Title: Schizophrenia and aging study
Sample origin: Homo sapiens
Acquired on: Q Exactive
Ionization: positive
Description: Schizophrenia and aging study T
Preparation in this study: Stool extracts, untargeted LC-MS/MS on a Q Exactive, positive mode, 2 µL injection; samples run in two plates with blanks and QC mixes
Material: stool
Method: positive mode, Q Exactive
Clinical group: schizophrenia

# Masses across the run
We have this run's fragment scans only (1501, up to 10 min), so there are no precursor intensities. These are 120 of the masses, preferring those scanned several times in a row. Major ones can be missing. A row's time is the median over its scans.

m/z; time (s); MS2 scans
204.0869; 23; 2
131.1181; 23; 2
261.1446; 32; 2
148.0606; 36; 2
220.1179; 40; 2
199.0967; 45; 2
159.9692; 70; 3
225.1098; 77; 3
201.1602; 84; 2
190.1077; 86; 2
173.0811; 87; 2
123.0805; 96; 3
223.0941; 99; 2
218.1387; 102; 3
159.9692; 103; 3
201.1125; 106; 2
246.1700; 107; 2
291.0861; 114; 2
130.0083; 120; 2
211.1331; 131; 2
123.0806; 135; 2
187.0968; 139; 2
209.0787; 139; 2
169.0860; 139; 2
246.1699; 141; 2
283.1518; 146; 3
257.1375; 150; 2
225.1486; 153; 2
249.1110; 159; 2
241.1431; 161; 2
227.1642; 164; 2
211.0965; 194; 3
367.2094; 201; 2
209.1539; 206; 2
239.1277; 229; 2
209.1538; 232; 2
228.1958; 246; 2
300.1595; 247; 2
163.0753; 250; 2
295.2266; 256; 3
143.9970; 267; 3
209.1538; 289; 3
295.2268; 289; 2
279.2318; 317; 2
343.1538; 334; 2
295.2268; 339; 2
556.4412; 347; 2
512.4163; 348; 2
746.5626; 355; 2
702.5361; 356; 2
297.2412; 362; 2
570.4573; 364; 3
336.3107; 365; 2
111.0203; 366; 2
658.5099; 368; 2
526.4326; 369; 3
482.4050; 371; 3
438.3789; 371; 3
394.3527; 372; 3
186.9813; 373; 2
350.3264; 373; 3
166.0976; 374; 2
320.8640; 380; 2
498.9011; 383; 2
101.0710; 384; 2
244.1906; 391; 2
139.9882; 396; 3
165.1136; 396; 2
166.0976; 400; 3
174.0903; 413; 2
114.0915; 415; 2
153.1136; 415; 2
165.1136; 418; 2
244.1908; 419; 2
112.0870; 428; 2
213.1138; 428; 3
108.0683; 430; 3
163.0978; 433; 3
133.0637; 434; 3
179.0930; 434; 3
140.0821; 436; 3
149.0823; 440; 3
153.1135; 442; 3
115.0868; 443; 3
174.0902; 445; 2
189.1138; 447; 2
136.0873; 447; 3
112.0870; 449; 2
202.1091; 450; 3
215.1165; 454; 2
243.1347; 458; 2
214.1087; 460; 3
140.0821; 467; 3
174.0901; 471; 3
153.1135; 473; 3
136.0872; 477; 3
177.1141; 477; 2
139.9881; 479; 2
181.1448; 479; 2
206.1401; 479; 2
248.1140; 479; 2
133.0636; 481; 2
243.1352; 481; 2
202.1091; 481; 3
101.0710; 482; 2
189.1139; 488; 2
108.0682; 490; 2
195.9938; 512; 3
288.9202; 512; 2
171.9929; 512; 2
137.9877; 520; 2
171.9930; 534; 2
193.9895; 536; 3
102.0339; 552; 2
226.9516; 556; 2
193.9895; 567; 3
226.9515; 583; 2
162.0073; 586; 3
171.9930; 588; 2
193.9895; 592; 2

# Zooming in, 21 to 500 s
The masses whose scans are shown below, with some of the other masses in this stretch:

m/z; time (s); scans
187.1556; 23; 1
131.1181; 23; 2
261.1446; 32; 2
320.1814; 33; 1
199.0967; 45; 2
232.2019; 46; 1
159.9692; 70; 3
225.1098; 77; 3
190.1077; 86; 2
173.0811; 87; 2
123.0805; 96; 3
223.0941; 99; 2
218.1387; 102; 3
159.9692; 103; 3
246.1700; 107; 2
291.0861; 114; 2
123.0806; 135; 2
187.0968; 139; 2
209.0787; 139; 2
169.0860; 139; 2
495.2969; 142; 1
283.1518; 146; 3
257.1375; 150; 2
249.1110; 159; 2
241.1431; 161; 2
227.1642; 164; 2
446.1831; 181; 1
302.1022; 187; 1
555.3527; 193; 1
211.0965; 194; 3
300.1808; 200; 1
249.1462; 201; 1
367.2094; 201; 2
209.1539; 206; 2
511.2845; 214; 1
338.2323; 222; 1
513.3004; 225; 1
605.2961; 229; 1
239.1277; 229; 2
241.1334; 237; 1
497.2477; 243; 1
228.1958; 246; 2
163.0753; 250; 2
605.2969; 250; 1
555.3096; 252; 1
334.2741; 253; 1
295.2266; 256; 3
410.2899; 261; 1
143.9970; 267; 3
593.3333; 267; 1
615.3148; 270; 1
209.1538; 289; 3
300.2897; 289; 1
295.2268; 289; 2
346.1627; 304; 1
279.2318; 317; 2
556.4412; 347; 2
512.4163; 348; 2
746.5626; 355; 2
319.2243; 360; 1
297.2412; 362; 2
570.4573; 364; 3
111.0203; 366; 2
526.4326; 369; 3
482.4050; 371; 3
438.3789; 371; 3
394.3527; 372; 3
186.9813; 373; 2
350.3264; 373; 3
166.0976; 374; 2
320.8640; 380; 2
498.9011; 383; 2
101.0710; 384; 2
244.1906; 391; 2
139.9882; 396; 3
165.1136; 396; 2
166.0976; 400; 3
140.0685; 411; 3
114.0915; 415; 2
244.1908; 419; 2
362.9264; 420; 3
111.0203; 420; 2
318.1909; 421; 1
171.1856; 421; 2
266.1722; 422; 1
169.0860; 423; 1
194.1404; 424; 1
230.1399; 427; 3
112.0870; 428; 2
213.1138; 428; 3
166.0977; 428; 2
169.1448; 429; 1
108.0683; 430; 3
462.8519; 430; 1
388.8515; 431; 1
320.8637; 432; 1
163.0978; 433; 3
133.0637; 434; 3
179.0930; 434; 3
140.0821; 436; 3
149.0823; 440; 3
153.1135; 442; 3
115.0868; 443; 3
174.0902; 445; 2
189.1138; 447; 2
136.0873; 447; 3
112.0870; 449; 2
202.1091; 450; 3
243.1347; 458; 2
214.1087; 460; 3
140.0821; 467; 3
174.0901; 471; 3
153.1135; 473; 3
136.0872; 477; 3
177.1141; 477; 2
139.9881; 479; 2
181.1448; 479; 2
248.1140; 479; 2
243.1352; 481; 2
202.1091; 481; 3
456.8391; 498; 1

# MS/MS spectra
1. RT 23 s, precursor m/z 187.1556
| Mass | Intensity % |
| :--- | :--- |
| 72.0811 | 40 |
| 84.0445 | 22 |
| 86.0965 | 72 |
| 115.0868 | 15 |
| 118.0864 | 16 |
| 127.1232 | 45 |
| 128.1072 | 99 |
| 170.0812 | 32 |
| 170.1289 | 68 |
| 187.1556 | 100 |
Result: Tentatively C3:0 Agmatine, CCC(=O)NCCCCNC(=N)N or a related isomer (C8H18N4O, [M+H]+). (p = 0.59).
Assigned peaks: m/z 187.1556 C8H19N4O+ (precursor) | m/z 170.1289 C8H16N3O+ loss of NH3 | m/z 128.1072 C7H14NO+ loss of CH5N3 | m/z 127.1232 C7H15N2+ loss of CH4N2O | m/z 115.0868 C5H11N2O+ loss of C3H8N2 | m/z 86.0965 C5H12N+ loss of C3H7N3O | m/z 84.0445 C4H6NO+ loss of C4H13N3 | m/z 72.0811 C4H10N+ loss of C4H9N3O
Possible structures for C8H18N4O [M+H]+ (probability): C3:0 Agmatine, CCC(=O)NCCCCNC(=N)N 34% | none of these 66%

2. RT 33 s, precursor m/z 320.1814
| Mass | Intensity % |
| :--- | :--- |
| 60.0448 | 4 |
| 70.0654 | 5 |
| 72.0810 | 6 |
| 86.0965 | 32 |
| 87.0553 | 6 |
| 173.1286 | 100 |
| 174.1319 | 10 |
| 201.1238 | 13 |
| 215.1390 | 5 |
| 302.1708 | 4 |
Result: Ion C13H26N3O6+, likely [M+H]+ of C13H25N3O6; structure open. (p = 0.95). Class: Polypeptides.
Assigned peaks: m/z 302.1708 C13H24N3O5+ loss of H2O | m/z 215.1390 C10H19N2O3+ loss of C3H7NO3 | m/z 201.1238 C9H17N2O3+ loss of C4H9NO3 | m/z 173.1286 C8H17N2O2+ loss of C5H9NO4 | m/z 87.0553 C3H7N2O+ | m/z 86.0965 C5H12N+ | m/z 72.0810 C4H10N+ | m/z 70.0654 C4H8N+ | m/z 60.0448 C2H6NO+

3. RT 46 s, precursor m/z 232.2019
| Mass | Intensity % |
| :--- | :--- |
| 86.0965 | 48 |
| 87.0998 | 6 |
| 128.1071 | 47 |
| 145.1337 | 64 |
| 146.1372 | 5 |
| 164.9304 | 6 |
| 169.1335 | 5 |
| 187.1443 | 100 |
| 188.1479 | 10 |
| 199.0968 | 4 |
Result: Ion C11H26N3O2+, likely [M+NH4]+ of C11H22N2O2; structure open. (p = 0.89). Class: Carboxylic acids and derivatives.
Assigned peaks: m/z 187.1443 C9H19N2O2+ loss of C2H7N | m/z 169.1335 C9H17N2O+ | m/z 145.1337 C7H17N2O+ loss of C4H9NO | m/z 128.1071 C7H14NO+ loss of C4H12N2O | m/z 86.0965 C5H12N+ loss of C6H14N2O2

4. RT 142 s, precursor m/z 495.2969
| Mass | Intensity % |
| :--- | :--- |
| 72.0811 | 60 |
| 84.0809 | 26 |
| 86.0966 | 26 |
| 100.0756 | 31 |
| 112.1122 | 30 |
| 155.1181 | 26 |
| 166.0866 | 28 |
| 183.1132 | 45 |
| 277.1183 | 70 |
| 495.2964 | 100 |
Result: Ion C28H39N4O4+, likely [M+H]+ of C28H38N4O4; structure open. A better scan would help confirm this. (p = 0.89).
Assigned peaks: m/z 495.2964 C28H39N4O4+ (precursor) | m/z 277.1183 C14H17N2O4+ | m/z 183.1132 C9H15N2O2+ | m/z 166.0866 C9H12NO2+ | m/z 155.1181 C8H15N2O+ | m/z 112.1122 C7H14N+ | m/z 100.0756 C5H10NO+ | m/z 86.0966 C5H12N+ | m/z 84.0809 C5H10N+ | m/z 72.0811 C4H10N+
Possible structures for C28H38N4O4 [M+H]+ (probability): O=C1CC2NCCCNCCCCN(CCCN1)C(=O)CCc1ccc(O)c(c1)Oc1ccc2cc1 (in silico) 14% | none of these 86%

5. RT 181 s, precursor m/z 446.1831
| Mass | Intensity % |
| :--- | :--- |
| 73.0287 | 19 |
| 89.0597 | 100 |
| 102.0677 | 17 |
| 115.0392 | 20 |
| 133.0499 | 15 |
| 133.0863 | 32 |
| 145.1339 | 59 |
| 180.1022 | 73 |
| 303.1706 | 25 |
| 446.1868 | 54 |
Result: Small ions: 145.1339 C7H17N2O+, 133.0863 C6H13O3+, 133.0499 C5H9O4+, 115.0392 C5H7O3+, 89.0597 C4H9O2+, 73.0287 C3H5O2+. No confident formula. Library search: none.

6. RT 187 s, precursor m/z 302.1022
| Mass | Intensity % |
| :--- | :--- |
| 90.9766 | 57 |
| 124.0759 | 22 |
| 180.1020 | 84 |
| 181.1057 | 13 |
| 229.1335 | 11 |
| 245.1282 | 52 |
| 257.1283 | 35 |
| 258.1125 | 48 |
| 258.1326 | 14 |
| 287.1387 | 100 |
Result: Composition C16H16NO5+; not identified further. A better scan would help confirm this. Much of the strong signal is not assigned to this ion.

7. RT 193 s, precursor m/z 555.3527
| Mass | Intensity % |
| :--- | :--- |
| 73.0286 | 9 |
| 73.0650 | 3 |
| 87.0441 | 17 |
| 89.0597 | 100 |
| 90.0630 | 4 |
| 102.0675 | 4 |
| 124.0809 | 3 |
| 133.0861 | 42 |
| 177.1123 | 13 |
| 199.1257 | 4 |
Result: Best ion formula, uncertain: C30H51O9+.
Assigned peaks: m/z 177.1123 C8H17O4+ | m/z 133.0861 C6H13O3+ | m/z 89.0597 C4H9O2+ | m/z 87.0441 C4H7O2+ | m/z 73.0286 C3H5O2+

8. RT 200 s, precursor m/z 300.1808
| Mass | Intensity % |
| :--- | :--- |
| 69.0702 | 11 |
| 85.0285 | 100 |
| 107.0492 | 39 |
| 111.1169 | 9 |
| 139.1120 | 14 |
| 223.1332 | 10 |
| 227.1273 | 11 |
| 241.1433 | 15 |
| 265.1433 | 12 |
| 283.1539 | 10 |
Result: Level 3: CAR 8:2;O | C15H25NO5 | [M+H]+. The places of the oxygens and of any double bond are not determined.
Assigned peaks: m/z 283.1539 C15H23O5+ loss of NH3 | m/z 265.1433 C15H21O4+ loss of H2O + NH3 | m/z 241.1433 C13H21O4+ loss of C2H5NO | m/z 227.1273 C12H19O4+ loss of C3H7NO | m/z 223.1332 C13H19O3+ loss of C2H7NO2 | m/z 139.1120 C9H15O+ loss of C6H11NO4 | m/z 111.1169 C8H15+ loss of C7H11NO5 | m/z 107.0492 C7H7O+ loss of C8H19NO4 | m/z 85.0285 C4H5O2+ | m/z 69.0702 C5H9+

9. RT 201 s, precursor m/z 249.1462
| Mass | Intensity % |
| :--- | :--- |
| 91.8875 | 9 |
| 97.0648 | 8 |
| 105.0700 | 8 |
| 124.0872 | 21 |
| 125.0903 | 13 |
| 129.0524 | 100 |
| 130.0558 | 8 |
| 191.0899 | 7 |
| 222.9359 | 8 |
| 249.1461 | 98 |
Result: Ion C13H22NaO3+, likely [M+Na]+ of C13H22O3; structure open. Another ion of the same compound would help confirm this. (p = 0.90).
Assigned peaks: m/z 249.1461 C13H22NaO3+ (precursor) | m/z 129.0524 C4H10NaO3+ loss of C9H12 | m/z 105.0700 C8H9+ | m/z 97.0648 C6H9O+ loss of C7H13NaO2

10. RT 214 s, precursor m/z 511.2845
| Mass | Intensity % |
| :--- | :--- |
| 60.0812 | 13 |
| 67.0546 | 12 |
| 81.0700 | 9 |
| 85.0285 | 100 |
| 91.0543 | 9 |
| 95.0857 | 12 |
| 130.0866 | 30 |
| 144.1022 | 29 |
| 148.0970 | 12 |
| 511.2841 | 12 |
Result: Small ions: 148.0970 C6H14NO3+, 144.1022 C7H14NO2+, 130.0866 C6H12NO2+, 95.0857 C7H11+, 91.0543 C7H7+, 85.0285 C4H5O2+, 81.0700 C6H9+, 67.0546 C5H7+, 60.0812 C3H10N+. Ranked ion formulas (unconfirmed): C26H43N2O6S+, score 0.08. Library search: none.

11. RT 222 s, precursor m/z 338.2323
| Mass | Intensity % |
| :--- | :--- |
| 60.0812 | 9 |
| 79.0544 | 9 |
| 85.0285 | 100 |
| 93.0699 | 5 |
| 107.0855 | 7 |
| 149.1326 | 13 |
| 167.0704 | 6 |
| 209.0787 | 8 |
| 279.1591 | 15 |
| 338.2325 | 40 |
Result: Level 3: CAR 12:3 | C19H31NO4 | [M+H]+.
Assigned peaks: m/z 338.2325 C19H32NO4+ (precursor) | m/z 279.1591 C16H23O4+ loss of C3H9N | m/z 167.0704 C9H11O3+ loss of C10H21NO | m/z 149.1326 C11H17+ loss of C8H15NO4 | m/z 107.0855 C8H11+ | m/z 93.0699 C7H9+ | m/z 85.0285 C4H5O2+ | m/z 79.0544 C6H7+ | m/z 60.0812 C3H10N+

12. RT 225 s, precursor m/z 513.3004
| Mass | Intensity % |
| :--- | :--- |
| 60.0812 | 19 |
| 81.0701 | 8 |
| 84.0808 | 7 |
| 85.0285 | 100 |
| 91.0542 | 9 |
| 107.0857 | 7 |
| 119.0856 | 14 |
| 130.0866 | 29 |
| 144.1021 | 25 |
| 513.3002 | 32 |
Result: Small ions: 144.1021 C7H14NO2+, 130.0866 C6H12NO2+, 119.0856 C9H11+, 107.0857 C8H11+, 91.0542 C7H7+, 85.0285 C4H5O2+, 84.0808 C5H10N+, 81.0701 C6H9+, 60.0812 C3H10N+. Ranked ion formulas (unconfirmed): C26H45N2O6S+, score 0.13. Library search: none.

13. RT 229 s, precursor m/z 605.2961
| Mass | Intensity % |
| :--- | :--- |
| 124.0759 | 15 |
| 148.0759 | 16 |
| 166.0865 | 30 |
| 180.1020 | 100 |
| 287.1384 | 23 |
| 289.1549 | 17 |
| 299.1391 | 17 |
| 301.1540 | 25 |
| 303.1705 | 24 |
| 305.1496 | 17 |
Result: Ion C33H41N4O7+, likely [M+H]+ of C33H40N4O7; structure open. (p = 0.94). Class: Tetrapyrroles and derivatives.
Assigned peaks: m/z 305.1496 C16H21N2O4+ | m/z 303.1705 C17H23N2O3+ | m/z 301.1540 C17H21N2O3+ | m/z 299.1391 C17H19N2O3+ | m/z 289.1549 C16H21N2O3+ | m/z 287.1384 C16H19N2O3+ | m/z 180.1020 C10H14NO2+ | m/z 166.0865 C9H12NO2+ | m/z 148.0759 C9H10NO+ | m/z 124.0759 C7H10NO+

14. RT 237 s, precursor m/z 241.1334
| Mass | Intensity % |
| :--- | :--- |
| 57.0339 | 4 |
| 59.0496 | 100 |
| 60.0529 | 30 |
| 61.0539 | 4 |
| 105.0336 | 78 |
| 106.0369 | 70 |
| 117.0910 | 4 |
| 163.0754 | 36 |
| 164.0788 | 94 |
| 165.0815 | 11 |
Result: Best ion formula, uncertain: C15H17N2O+. Another ion of the same compound would help confirm this. Much of the strong signal is not assigned to this ion.

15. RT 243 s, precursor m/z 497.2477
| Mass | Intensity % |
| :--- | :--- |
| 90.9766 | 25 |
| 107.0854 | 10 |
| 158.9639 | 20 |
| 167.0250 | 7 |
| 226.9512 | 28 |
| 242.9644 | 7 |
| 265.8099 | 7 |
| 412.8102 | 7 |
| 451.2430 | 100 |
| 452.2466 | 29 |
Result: Losses from the precursor: CH2O2 to 451.2430. Small ions: 107.0854 C8H11+. No confident formula. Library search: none.

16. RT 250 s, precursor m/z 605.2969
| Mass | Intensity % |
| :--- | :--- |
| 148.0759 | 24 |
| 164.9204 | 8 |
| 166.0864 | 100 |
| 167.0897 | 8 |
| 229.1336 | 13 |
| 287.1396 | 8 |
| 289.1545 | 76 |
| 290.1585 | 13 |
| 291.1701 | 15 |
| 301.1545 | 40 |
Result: Composition C33H41N4O7+; not identified further. (p = 0.92). Class: Tetrapyrroles and derivatives.
Assigned peaks: m/z 301.1545 C17H21N2O3+ | m/z 291.1701 C16H23N2O3+ | m/z 289.1545 C16H21N2O3+ | m/z 287.1396 C16H19N2O3+ | m/z 229.1336 C14H17N2O+ | m/z 166.0864 C9H12NO2+ | m/z 148.0759 C9H10NO+

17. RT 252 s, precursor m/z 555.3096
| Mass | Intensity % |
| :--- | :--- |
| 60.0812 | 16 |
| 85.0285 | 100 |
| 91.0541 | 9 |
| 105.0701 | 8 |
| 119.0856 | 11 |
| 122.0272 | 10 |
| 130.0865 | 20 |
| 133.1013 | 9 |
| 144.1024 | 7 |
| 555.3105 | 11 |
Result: Ranked ion formulas (unconfirmed): C28H47N2O7S+, score 0.62. Under C28H47N2O7S+: peaks explained: 144.1024 C7H14NO2+, 133.1013 C10H13+, 130.0865 C6H12NO2+, 122.0272 C3H8NO2S+, 119.0856 C9H11+, 105.0701 C8H9+, 91.0541 C7H7+, 85.0285 C4H5O2+, 60.0812 C3H10N+. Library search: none.

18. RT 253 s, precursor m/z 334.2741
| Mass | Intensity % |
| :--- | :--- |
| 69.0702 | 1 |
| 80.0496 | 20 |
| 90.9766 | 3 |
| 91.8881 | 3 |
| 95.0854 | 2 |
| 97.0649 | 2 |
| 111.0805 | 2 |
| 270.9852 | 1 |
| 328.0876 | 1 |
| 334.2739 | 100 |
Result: Composition C21H36NO2+; not identified further. (p = 0.93).
Assigned peaks: m/z 334.2739 C21H36NO2+ (precursor) | m/z 111.0805 C7H11O+ | m/z 97.0649 C6H9O+ | m/z 95.0854 C7H11+ | m/z 80.0496 C5H6N+ | m/z 69.0702 C5H9+

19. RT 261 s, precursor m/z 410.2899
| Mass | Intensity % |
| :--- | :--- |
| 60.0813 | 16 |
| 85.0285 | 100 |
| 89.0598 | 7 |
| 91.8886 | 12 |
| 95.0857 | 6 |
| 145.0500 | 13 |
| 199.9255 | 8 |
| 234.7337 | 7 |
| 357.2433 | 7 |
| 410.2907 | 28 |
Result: Lipid: CAR 16:3;O (C23H39NO5, [M+H]+).
Assigned peaks: m/z 410.2907 C23H40NO5+ (precursor) | m/z 357.2433 C23H33O3+ loss of 2 H2O + NH3 | m/z 145.0500 C6H9O4+ | m/z 95.0857 C7H11+ | m/z 85.0285 C4H5O2+ | m/z 60.0813 C3H10N+

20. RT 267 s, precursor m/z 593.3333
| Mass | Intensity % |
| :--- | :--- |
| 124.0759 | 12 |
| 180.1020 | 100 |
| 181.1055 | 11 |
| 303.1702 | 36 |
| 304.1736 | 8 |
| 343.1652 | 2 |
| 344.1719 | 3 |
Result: Tentatively Urobilinogen, CCC1=C(C)C(Cc2[nH]c(Cc3[nH]c(CC4NC(=O)C(C)=C4CC)c(C)c3CCC(=O)O)c(CCC(=O)O)c2C)NC1=O (C33H44N4O6, [M+H]+). (p = 0.65). Class: Tetrapyrroles and derivatives.
Assigned peaks: m/z 303.1702 C17H23N2O3+ | m/z 180.1020 C10H14NO2+ | m/z 124.0759 C7H10NO+
Possible structures for C33H44N4O6 [M+H]+ (probability): Urobilinogen, CCC1=C(C)C(Cc2[nH]c(Cc3[nH]c(CC4NC(=O)C(C)=C4CC)c(C)c3CCC(=O)O)c(CCC(=O)O)c2C)NC1=O 65% | CCC1=C(C)C(Cc2[nH]c(Cc3[nH]c(CC4NC(=O)C(CC)=C4C)c(C)c3CCC(=O)O)c(CCC(=O)O)c2C)NC1=O 6% | none of these 29%

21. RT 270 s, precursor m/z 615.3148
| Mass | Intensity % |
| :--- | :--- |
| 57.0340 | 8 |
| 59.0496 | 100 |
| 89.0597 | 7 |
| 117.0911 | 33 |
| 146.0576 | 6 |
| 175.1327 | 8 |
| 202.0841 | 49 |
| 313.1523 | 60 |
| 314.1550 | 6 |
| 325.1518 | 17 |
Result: Appears at about the same time as scan 20, and together they fit one molecule, C33H44N4O6, as [M+H]+ there and [M+Na]+ here. Tentatively Urobilinogen, CCC1=C(C)C(Cc2[nH]c(Cc3[nH]c(CC4NC(=O)C(C)=C4CC)c(C)c3CCC(=O)O)c(CCC(=O)O)c2C)NC1=O (C33H44N4O6, [M+Na]+). A better scan would help confirm this. (p = 0.69).
Assigned peaks: m/z 313.1523 C16H22N2NaO3+ | m/z 202.0841 C10H13NNaO2+ | m/z 175.1327 C9H19O3+ | m/z 146.0576 C7H9NNaO+ | m/z 117.0911 C6H13O2+ | m/z 59.0496 C3H7O+ | m/z 57.0340 C3H5O+
Possible structures for C33H44N4O6 [M+Na]+ (probability): Urobilinogen, CCC1=C(C)C(Cc2[nH]c(Cc3[nH]c(CC4NC(=O)C(C)=C4CC)c(C)c3CCC(=O)O)c(CCC(=O)O)c2C)NC1=O 69% | CCC1=C(C)C(Cc2[nH]c(Cc3[nH]c(CC4NC(=O)C(CC)=C4C)c(C)c3CCC(=O)O)c(CCC(=O)O)c2C)NC1=O 7% | none of these 24%

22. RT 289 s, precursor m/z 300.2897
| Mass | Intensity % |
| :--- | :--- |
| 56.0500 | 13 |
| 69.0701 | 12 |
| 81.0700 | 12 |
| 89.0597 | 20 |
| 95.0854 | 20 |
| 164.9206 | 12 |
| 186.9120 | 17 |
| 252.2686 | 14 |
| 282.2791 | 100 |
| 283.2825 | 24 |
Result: Ion C18H38NO2+, likely [M+H]+ of C18H37NO2; structure open. (p = 0.76).
Assigned peaks: m/z 282.2791 C18H36NO+ loss of H2O | m/z 252.2686 C17H34N+ loss of CH4O2 | m/z 95.0854 C7H11+ | m/z 81.0700 C6H9+ | m/z 69.0701 C5H9+ | m/z 56.0500 C3H6N+
Possible structures for C18H37NO2 [M+H]+ (probability): 3-dehydro-sphinganine, CCCCCCCCCCCCCCCC(=O)C(N)CO 7% | 13-hydroxyoctadecanamide, CCCCCC(O)CCCCCCCCCCCC(N)=O 4% | 10-hydroxyoctadecanamide, CCCCCCCCC(O)CCCCCCCCC(N)=O 4% | 12-hydroxyoctadecanamide, CCCCCCC(O)CCCCCCCCCCC(N)=O 4% | none of these 81%

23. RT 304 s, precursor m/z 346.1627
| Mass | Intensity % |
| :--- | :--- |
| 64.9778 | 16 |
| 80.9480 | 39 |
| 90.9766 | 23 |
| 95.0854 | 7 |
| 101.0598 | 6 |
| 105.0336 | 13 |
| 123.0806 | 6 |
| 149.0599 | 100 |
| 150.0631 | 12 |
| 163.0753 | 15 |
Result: Small ions: 123.0806 C8H11O+, 101.0598 C5H9O2+, 95.0854 C7H11+. No confident formula. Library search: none.

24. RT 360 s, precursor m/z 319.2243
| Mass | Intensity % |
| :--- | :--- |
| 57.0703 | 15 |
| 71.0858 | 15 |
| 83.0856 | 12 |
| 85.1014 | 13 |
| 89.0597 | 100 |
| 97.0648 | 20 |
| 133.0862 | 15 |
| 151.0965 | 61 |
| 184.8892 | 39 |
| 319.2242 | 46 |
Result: Ion C18H32NaO3+, likely [M+Na]+ of C18H32O3; structure open. Another ion of the same compound would help confirm this. (p = 0.72).
Assigned peaks: m/z 319.2242 C18H32NaO3+ (precursor) | m/z 97.0648 C6H9O+ | m/z 85.1014 C6H13+ | m/z 83.0856 C6H11+ | m/z 71.0858 C5H11+ | m/z 57.0703 C4H9+

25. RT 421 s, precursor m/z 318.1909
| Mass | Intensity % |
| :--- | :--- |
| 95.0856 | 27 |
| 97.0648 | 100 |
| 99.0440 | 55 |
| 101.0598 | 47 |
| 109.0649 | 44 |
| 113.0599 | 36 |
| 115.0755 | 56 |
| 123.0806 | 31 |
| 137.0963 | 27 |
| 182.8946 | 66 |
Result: Ion C15H28NO6+, likely [M+NH4]+ of C15H24O6; structure open. (p = 0.85).
Assigned peaks: m/z 137.0963 C9H13O+ loss of C6H15NO5 | m/z 123.0806 C8H11O+ loss of C7H17NO5 | m/z 115.0755 C6H11O2+ | m/z 113.0599 C6H9O2+ | m/z 109.0649 C7H9O+ | m/z 101.0598 C5H9O2+ | m/z 99.0440 C5H7O2+ | m/z 97.0648 C6H9O+ | m/z 95.0856 C7H11+

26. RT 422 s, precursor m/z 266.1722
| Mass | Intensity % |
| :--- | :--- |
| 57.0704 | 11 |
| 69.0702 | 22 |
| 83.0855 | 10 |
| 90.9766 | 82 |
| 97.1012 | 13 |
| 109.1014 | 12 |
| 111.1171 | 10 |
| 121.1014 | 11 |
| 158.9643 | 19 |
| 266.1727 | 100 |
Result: Best ion formula, uncertain: C13H25NNaO3+. Another ion of the same compound would help confirm this. (p = 0.61).
Assigned peaks: m/z 266.1727 C13H25NNaO3+ (precursor) | m/z 121.1014 C9H13+ | m/z 111.1171 C8H15+ loss of C5H10NNaO3 | m/z 109.1014 C8H13+ loss of C5H12NNaO3 | m/z 97.1012 C7H13+ loss of C6H12NNaO3 | m/z 83.0855 C6H11+ loss of C7H14NNaO3 | m/z 69.0702 C5H9+ loss of C8H16NNaO3 | m/z 57.0704 C4H9+

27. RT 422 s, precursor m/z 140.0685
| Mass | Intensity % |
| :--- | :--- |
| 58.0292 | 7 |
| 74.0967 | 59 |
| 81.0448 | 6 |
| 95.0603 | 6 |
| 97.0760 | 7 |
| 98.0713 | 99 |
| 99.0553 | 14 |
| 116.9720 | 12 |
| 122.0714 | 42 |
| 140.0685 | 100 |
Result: Small ions: 99.0553 C4H7N2O+, 98.0713 C4H8N3+, 95.0603 C5H7N2+, 81.0448 C4H5N2+, 58.0292 C2H4NO+. No confident formula. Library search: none.

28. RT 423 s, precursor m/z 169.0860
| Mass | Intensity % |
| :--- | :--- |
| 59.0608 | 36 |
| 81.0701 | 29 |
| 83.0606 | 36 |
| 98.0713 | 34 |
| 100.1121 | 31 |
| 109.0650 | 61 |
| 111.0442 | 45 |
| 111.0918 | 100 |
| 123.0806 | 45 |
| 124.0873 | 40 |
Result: Losses from the precursor: CH2O2 to 123.0806, C2H4O2 to 109.0650. Small ions: 124.0873 C6H10N3+, 123.0806 C8H11O+, 111.0918 C6H11N2+, 111.0442 C6H7O2+, 109.0650 C7H9O+, 98.0713 C4H8N3+, 81.0701 C6H9+, 59.0608 C2H7N2+. No confident formula. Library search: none.

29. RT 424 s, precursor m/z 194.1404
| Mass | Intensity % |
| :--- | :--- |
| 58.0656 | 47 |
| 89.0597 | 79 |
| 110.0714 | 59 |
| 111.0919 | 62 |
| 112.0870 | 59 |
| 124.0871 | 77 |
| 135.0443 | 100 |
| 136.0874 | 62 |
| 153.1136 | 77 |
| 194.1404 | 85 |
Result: Best ion formula, uncertain: C9H16N5+. (p = 0.56).
Assigned peaks: m/z 194.1404 C9H16N5+ (precursor) | m/z 153.1136 C7H13N4+ loss of C2H3N | m/z 136.0874 C7H10N3+ loss of C2H6N2 | m/z 124.0871 C6H10N3+ loss of C3H6N2 | m/z 112.0870 C5H10N3+ loss of C4H6N2 | m/z 111.0919 C6H11N2+ loss of C3H5N3 | m/z 110.0714 C5H8N3+ loss of C4H8N2 | m/z 58.0656 C3H8N+ loss of C6H8N4

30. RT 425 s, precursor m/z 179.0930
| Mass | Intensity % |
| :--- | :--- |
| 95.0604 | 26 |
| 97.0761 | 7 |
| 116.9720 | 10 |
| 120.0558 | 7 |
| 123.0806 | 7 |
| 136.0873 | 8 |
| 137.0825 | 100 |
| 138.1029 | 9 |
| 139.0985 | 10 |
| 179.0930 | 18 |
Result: Ion C8H11N4O+, likely [M+H]+ of C8H10N4O; structure open. (p = 0.84).
Assigned peaks: m/z 179.0930 C8H11N4O+ (precursor) | m/z 137.0825 C6H9N4+ loss of C2H2O | m/z 136.0873 C7H10N3+ loss of HNCO | m/z 120.0558 C6H6N3+ loss of C2H5NO | m/z 97.0761 C5H9N2+ loss of C3H2N2O | m/z 95.0604 C5H7N2+ loss of C3H4N2O

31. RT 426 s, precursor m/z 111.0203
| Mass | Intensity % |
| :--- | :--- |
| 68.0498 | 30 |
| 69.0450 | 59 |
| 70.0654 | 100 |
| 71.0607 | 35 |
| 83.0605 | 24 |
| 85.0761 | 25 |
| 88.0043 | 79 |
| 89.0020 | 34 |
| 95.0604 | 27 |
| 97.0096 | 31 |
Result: No confident formula. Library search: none.

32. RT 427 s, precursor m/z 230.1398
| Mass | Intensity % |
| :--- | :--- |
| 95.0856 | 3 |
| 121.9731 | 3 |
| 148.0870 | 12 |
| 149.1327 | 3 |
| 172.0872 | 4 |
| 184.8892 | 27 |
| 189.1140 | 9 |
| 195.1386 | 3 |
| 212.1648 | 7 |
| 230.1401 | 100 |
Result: Best ion formula, uncertain: C12H16N5+. The call may need more than this one scan.

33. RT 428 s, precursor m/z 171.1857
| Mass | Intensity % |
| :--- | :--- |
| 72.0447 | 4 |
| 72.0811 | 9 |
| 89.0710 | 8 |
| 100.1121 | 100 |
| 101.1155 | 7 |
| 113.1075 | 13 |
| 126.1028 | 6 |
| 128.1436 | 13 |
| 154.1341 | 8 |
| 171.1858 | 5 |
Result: Ion C10H23N2+, likely [M+H]+ of C10H22N2; structure open. (p = 0.88).
Assigned peaks: m/z 171.1858 C10H23N2+ (precursor) | m/z 128.1436 C8H18N+ loss of C2H5N | m/z 113.1075 C6H13N2+ loss of C4H10 | m/z 100.1121 C6H14N+ loss of C4H9N | m/z 72.0811 C4H10N+ loss of C6H13N

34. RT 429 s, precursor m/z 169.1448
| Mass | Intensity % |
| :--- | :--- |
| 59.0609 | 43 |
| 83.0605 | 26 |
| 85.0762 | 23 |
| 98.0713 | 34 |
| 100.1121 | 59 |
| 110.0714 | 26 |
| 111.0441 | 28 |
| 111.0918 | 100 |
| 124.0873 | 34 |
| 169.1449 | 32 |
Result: Ion C8H17N4+, likely [M+H]+ of C8H16N4; structure open. (p = 0.80).
Assigned peaks: m/z 169.1449 C8H17N4+ (precursor) | m/z 124.0873 C6H10N3+ loss of C2H7N | m/z 111.0918 C6H11N2+ loss of C2H6N2 | m/z 110.0714 C5H8N3+ loss of C3H9N | m/z 100.1121 C6H14N+ loss of C2H3N3 | m/z 98.0713 C4H8N3+ loss of C4H9N | m/z 85.0762 C4H9N2+ loss of C4H8N2 | m/z 83.0605 C4H7N2+ loss of C4H10N2 | m/z 59.0609 C2H7N2+ loss of C6H10N2

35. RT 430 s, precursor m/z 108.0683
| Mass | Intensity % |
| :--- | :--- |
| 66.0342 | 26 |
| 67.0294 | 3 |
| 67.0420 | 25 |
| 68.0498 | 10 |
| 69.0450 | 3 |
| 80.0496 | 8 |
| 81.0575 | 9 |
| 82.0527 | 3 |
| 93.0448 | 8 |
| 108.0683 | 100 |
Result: Losses from the precursor: HCN to 81.0575. Small ions: 93.0448 C5H5N2+, 80.0496 C5H6N+, 69.0450 C3H5N2+, 68.0498 C4H6N+, 67.0294 C3H3N2+, 66.0342 C4H4N+. No confident formula. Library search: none.

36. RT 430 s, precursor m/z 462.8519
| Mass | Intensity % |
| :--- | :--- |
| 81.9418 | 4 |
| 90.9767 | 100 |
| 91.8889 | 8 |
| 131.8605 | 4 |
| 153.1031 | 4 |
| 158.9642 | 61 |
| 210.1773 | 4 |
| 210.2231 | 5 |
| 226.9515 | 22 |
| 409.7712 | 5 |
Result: Probably not a sample metabolite as such: salt cluster ion, C4H8O10Cl2Na6K+. (p = 0.87)

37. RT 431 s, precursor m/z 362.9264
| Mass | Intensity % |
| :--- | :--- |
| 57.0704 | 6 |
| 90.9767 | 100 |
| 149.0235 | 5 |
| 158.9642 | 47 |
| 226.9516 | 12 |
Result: Reads as salt cluster ion. (p = 0.94)

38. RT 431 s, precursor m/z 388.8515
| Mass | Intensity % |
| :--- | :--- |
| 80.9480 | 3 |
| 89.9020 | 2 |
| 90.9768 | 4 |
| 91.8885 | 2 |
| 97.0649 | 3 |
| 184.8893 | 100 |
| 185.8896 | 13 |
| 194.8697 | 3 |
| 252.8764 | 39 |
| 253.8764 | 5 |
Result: Reads as inorganic or metal-containing ion. (p = 0.80)

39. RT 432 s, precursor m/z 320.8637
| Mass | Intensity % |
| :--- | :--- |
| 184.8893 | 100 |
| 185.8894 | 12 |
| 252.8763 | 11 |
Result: Reads as inorganic or metal-containing ion. (p = 0.80)

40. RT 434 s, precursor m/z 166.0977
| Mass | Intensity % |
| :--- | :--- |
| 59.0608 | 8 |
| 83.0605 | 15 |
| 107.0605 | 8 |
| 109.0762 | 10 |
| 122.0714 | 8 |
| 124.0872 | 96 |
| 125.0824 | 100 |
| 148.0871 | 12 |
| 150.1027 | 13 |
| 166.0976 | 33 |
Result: Ion C8H12N3O+, likely [M+H]+ of C8H11N3O; structure open. A better scan would help confirm this. (p = 0.83).
Assigned peaks: m/z 166.0976 C8H12N3O+ (precursor) | m/z 148.0871 C8H10N3+ loss of H2O | m/z 124.0872 C6H10N3+ loss of C2H2O | m/z 122.0714 C6H8N3+ loss of C2H4O | m/z 109.0762 C6H9N2+ loss of C2H3NO | m/z 107.0605 C6H7N2+ loss of C2H5NO | m/z 83.0605 C4H7N2+ loss of C4H5NO | m/z 59.0608 C2H7N2+ loss of C6H5NO
Possible structures for C8H11N3O [M+H]+ (probability): N-(2,5-dimethylpyrimidin-4-yl)acetamide, CC(=O)Nc1nc(C)ncc1C (in silico) 8% | CC(=O)Nc1cnc(C)nc1C (in silico) 4% | CC(=O)Nc1nc(C)cnc1C (in silico) 3% | none of these 85%

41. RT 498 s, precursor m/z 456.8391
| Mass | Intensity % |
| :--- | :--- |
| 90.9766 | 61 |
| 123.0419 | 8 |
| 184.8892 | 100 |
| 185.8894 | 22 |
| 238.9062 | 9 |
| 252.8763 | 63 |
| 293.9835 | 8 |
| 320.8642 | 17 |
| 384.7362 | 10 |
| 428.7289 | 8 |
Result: Reads as inorganic or metal-containing ion. (p = 0.80)

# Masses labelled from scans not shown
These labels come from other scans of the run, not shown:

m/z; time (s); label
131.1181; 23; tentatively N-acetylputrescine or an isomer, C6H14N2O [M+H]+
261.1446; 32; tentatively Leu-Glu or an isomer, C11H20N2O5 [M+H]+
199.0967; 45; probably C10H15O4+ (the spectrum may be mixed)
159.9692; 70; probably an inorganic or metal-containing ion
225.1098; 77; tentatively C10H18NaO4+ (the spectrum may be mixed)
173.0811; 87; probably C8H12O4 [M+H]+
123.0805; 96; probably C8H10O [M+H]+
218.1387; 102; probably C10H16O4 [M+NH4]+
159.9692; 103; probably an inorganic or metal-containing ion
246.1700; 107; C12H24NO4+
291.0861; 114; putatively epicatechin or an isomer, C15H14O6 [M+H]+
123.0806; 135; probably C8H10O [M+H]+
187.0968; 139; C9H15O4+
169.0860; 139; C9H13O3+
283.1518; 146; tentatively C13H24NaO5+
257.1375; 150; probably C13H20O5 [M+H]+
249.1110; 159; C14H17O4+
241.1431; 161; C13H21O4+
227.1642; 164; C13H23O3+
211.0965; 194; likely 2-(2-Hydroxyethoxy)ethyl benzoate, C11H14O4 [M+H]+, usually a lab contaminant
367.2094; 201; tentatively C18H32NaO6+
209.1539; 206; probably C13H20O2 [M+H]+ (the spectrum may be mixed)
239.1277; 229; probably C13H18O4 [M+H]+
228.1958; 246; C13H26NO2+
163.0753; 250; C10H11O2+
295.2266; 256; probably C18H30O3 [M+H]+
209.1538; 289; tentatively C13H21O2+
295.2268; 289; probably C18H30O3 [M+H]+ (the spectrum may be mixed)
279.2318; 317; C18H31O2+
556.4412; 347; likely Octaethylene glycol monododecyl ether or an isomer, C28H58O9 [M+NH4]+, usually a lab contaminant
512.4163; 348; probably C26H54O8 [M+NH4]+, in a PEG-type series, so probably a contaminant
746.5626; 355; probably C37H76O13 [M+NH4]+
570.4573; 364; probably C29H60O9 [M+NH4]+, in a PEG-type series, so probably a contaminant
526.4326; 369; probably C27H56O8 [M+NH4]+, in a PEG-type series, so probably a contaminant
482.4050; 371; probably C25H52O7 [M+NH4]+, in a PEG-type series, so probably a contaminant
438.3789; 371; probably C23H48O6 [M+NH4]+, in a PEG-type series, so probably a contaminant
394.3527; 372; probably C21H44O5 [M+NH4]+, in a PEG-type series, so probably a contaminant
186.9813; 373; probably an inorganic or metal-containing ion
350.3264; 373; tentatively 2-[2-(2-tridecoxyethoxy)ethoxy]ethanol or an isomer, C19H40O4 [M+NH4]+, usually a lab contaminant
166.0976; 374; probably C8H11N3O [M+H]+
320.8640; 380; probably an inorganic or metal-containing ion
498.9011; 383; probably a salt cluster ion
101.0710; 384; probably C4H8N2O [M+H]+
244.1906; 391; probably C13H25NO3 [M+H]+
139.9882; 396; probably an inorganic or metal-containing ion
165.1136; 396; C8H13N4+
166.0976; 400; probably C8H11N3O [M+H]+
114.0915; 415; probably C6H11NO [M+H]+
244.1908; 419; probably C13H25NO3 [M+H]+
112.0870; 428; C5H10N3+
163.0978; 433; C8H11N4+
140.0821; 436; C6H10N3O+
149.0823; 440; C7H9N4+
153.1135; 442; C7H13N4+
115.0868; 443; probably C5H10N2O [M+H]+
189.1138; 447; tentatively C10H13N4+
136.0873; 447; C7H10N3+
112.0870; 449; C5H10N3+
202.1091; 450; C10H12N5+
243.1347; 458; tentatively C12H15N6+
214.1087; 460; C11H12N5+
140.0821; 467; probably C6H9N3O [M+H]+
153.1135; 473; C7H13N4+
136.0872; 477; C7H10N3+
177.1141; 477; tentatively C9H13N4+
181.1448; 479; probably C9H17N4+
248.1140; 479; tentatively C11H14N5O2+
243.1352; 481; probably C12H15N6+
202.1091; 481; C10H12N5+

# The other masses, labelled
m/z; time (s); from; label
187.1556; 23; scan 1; tentatively C3:0 Agmatine or an isomer, C8H18N4O [M+H]+
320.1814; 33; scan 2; probably C13H25N3O6 [M+H]+
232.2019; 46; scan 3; probably C11H22N2O2 [M+NH4]+
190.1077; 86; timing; probably [M+NH4]+ of the molecule that gives 173.0811 (C8H12O4)
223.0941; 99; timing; probably [M+Na]+ of the molecule that gives 218.1387 (C10H16O4)
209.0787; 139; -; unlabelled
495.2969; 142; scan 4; probably C28H38N4O4 [M+H]+
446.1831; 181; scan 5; unlabelled
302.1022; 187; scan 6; probably C16H16NO5+ (the spectrum may be mixed)
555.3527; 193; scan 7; tentatively C30H51O9+
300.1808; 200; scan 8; CAR 8:2;O, C15H25NO5 [M+H]+
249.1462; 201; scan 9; probably C13H22O3 [M+Na]+
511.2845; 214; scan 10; unlabelled
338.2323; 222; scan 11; CAR 12:3, C19H31NO4 [M+H]+
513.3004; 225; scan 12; unlabelled
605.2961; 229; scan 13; probably C33H40N4O7 [M+H]+
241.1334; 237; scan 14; tentatively C15H17N2O+ (the spectrum may be mixed)
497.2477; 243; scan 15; unlabelled
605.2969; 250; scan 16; C33H41N4O7+
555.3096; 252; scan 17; unlabelled
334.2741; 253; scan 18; C21H36NO2+
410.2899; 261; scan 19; CAR 16:3;O, C23H39NO5 [M+H]+
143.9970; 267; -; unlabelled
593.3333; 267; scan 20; tentatively Urobilinogen, C33H44N4O6 [M+H]+
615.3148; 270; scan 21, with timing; probably [M+Na]+ of the molecule that gives 593.3333 (tentatively Urobilinogen)
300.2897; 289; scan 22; probably C18H37NO2 [M+H]+
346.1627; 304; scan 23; unlabelled
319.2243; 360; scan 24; probably C18H32O3 [M+Na]+
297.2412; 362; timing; probably [M+H]+ of the molecule that gives 319.2243 (C18H32O3)
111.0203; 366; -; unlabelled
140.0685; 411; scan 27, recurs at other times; unlabelled (perhaps background, or a peak's tail)
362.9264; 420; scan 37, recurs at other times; probably a salt cluster ion (perhaps background, or a peak's tail)
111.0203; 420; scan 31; unlabelled
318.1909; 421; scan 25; probably C15H24O6 [M+NH4]+
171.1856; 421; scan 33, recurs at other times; probably C10H22N2 [M+H]+ (perhaps background, or a peak's tail)
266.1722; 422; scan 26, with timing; probably [M+Na]+ of the molecule that gives 244.1908 (C13H25NO3)
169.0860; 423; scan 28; unlabelled
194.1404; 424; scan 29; tentatively C9H16N5+
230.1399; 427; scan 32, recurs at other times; tentatively C12H16N5+ (perhaps background, or a peak's tail)
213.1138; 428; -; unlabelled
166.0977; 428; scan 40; probably C8H11N3O [M+H]+
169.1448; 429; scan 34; probably C8H16N4 [M+H]+
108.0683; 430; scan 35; unlabelled
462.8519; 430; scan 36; probably a salt cluster ion
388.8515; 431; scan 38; probably an inorganic or metal-containing ion
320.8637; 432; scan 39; probably an inorganic or metal-containing ion
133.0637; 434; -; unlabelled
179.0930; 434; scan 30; probably C8H10N4O [M+H]+
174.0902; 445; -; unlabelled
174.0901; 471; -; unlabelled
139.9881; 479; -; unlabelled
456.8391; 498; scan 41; probably an inorganic or metal-containing ion

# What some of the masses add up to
- At 87 s, 2 masses probably come from one molecule, C8H12O4: 173.0811 [M+H]+ and 190.1077 [M+NH4]+.
- At 102 s, 2 masses probably come from one molecule, C10H16O4: 218.1387 [M+NH4]+ and 223.0941 [M+Na]+.
- At 267 s, 2 masses probably come from one molecule, tentatively Urobilinogen (C33H44N4O6): 593.3333 [M+H]+ and 615.3148 [M+Na]+.
- At 360 s, 2 masses probably come from one molecule, C18H32O3: 319.2243 [M+Na]+ and 297.2412 [M+H]+.
- At 419 s, 2 masses probably come from one molecule, C13H25NO3: 244.1908 [M+H]+ and 266.1722 [M+Na]+.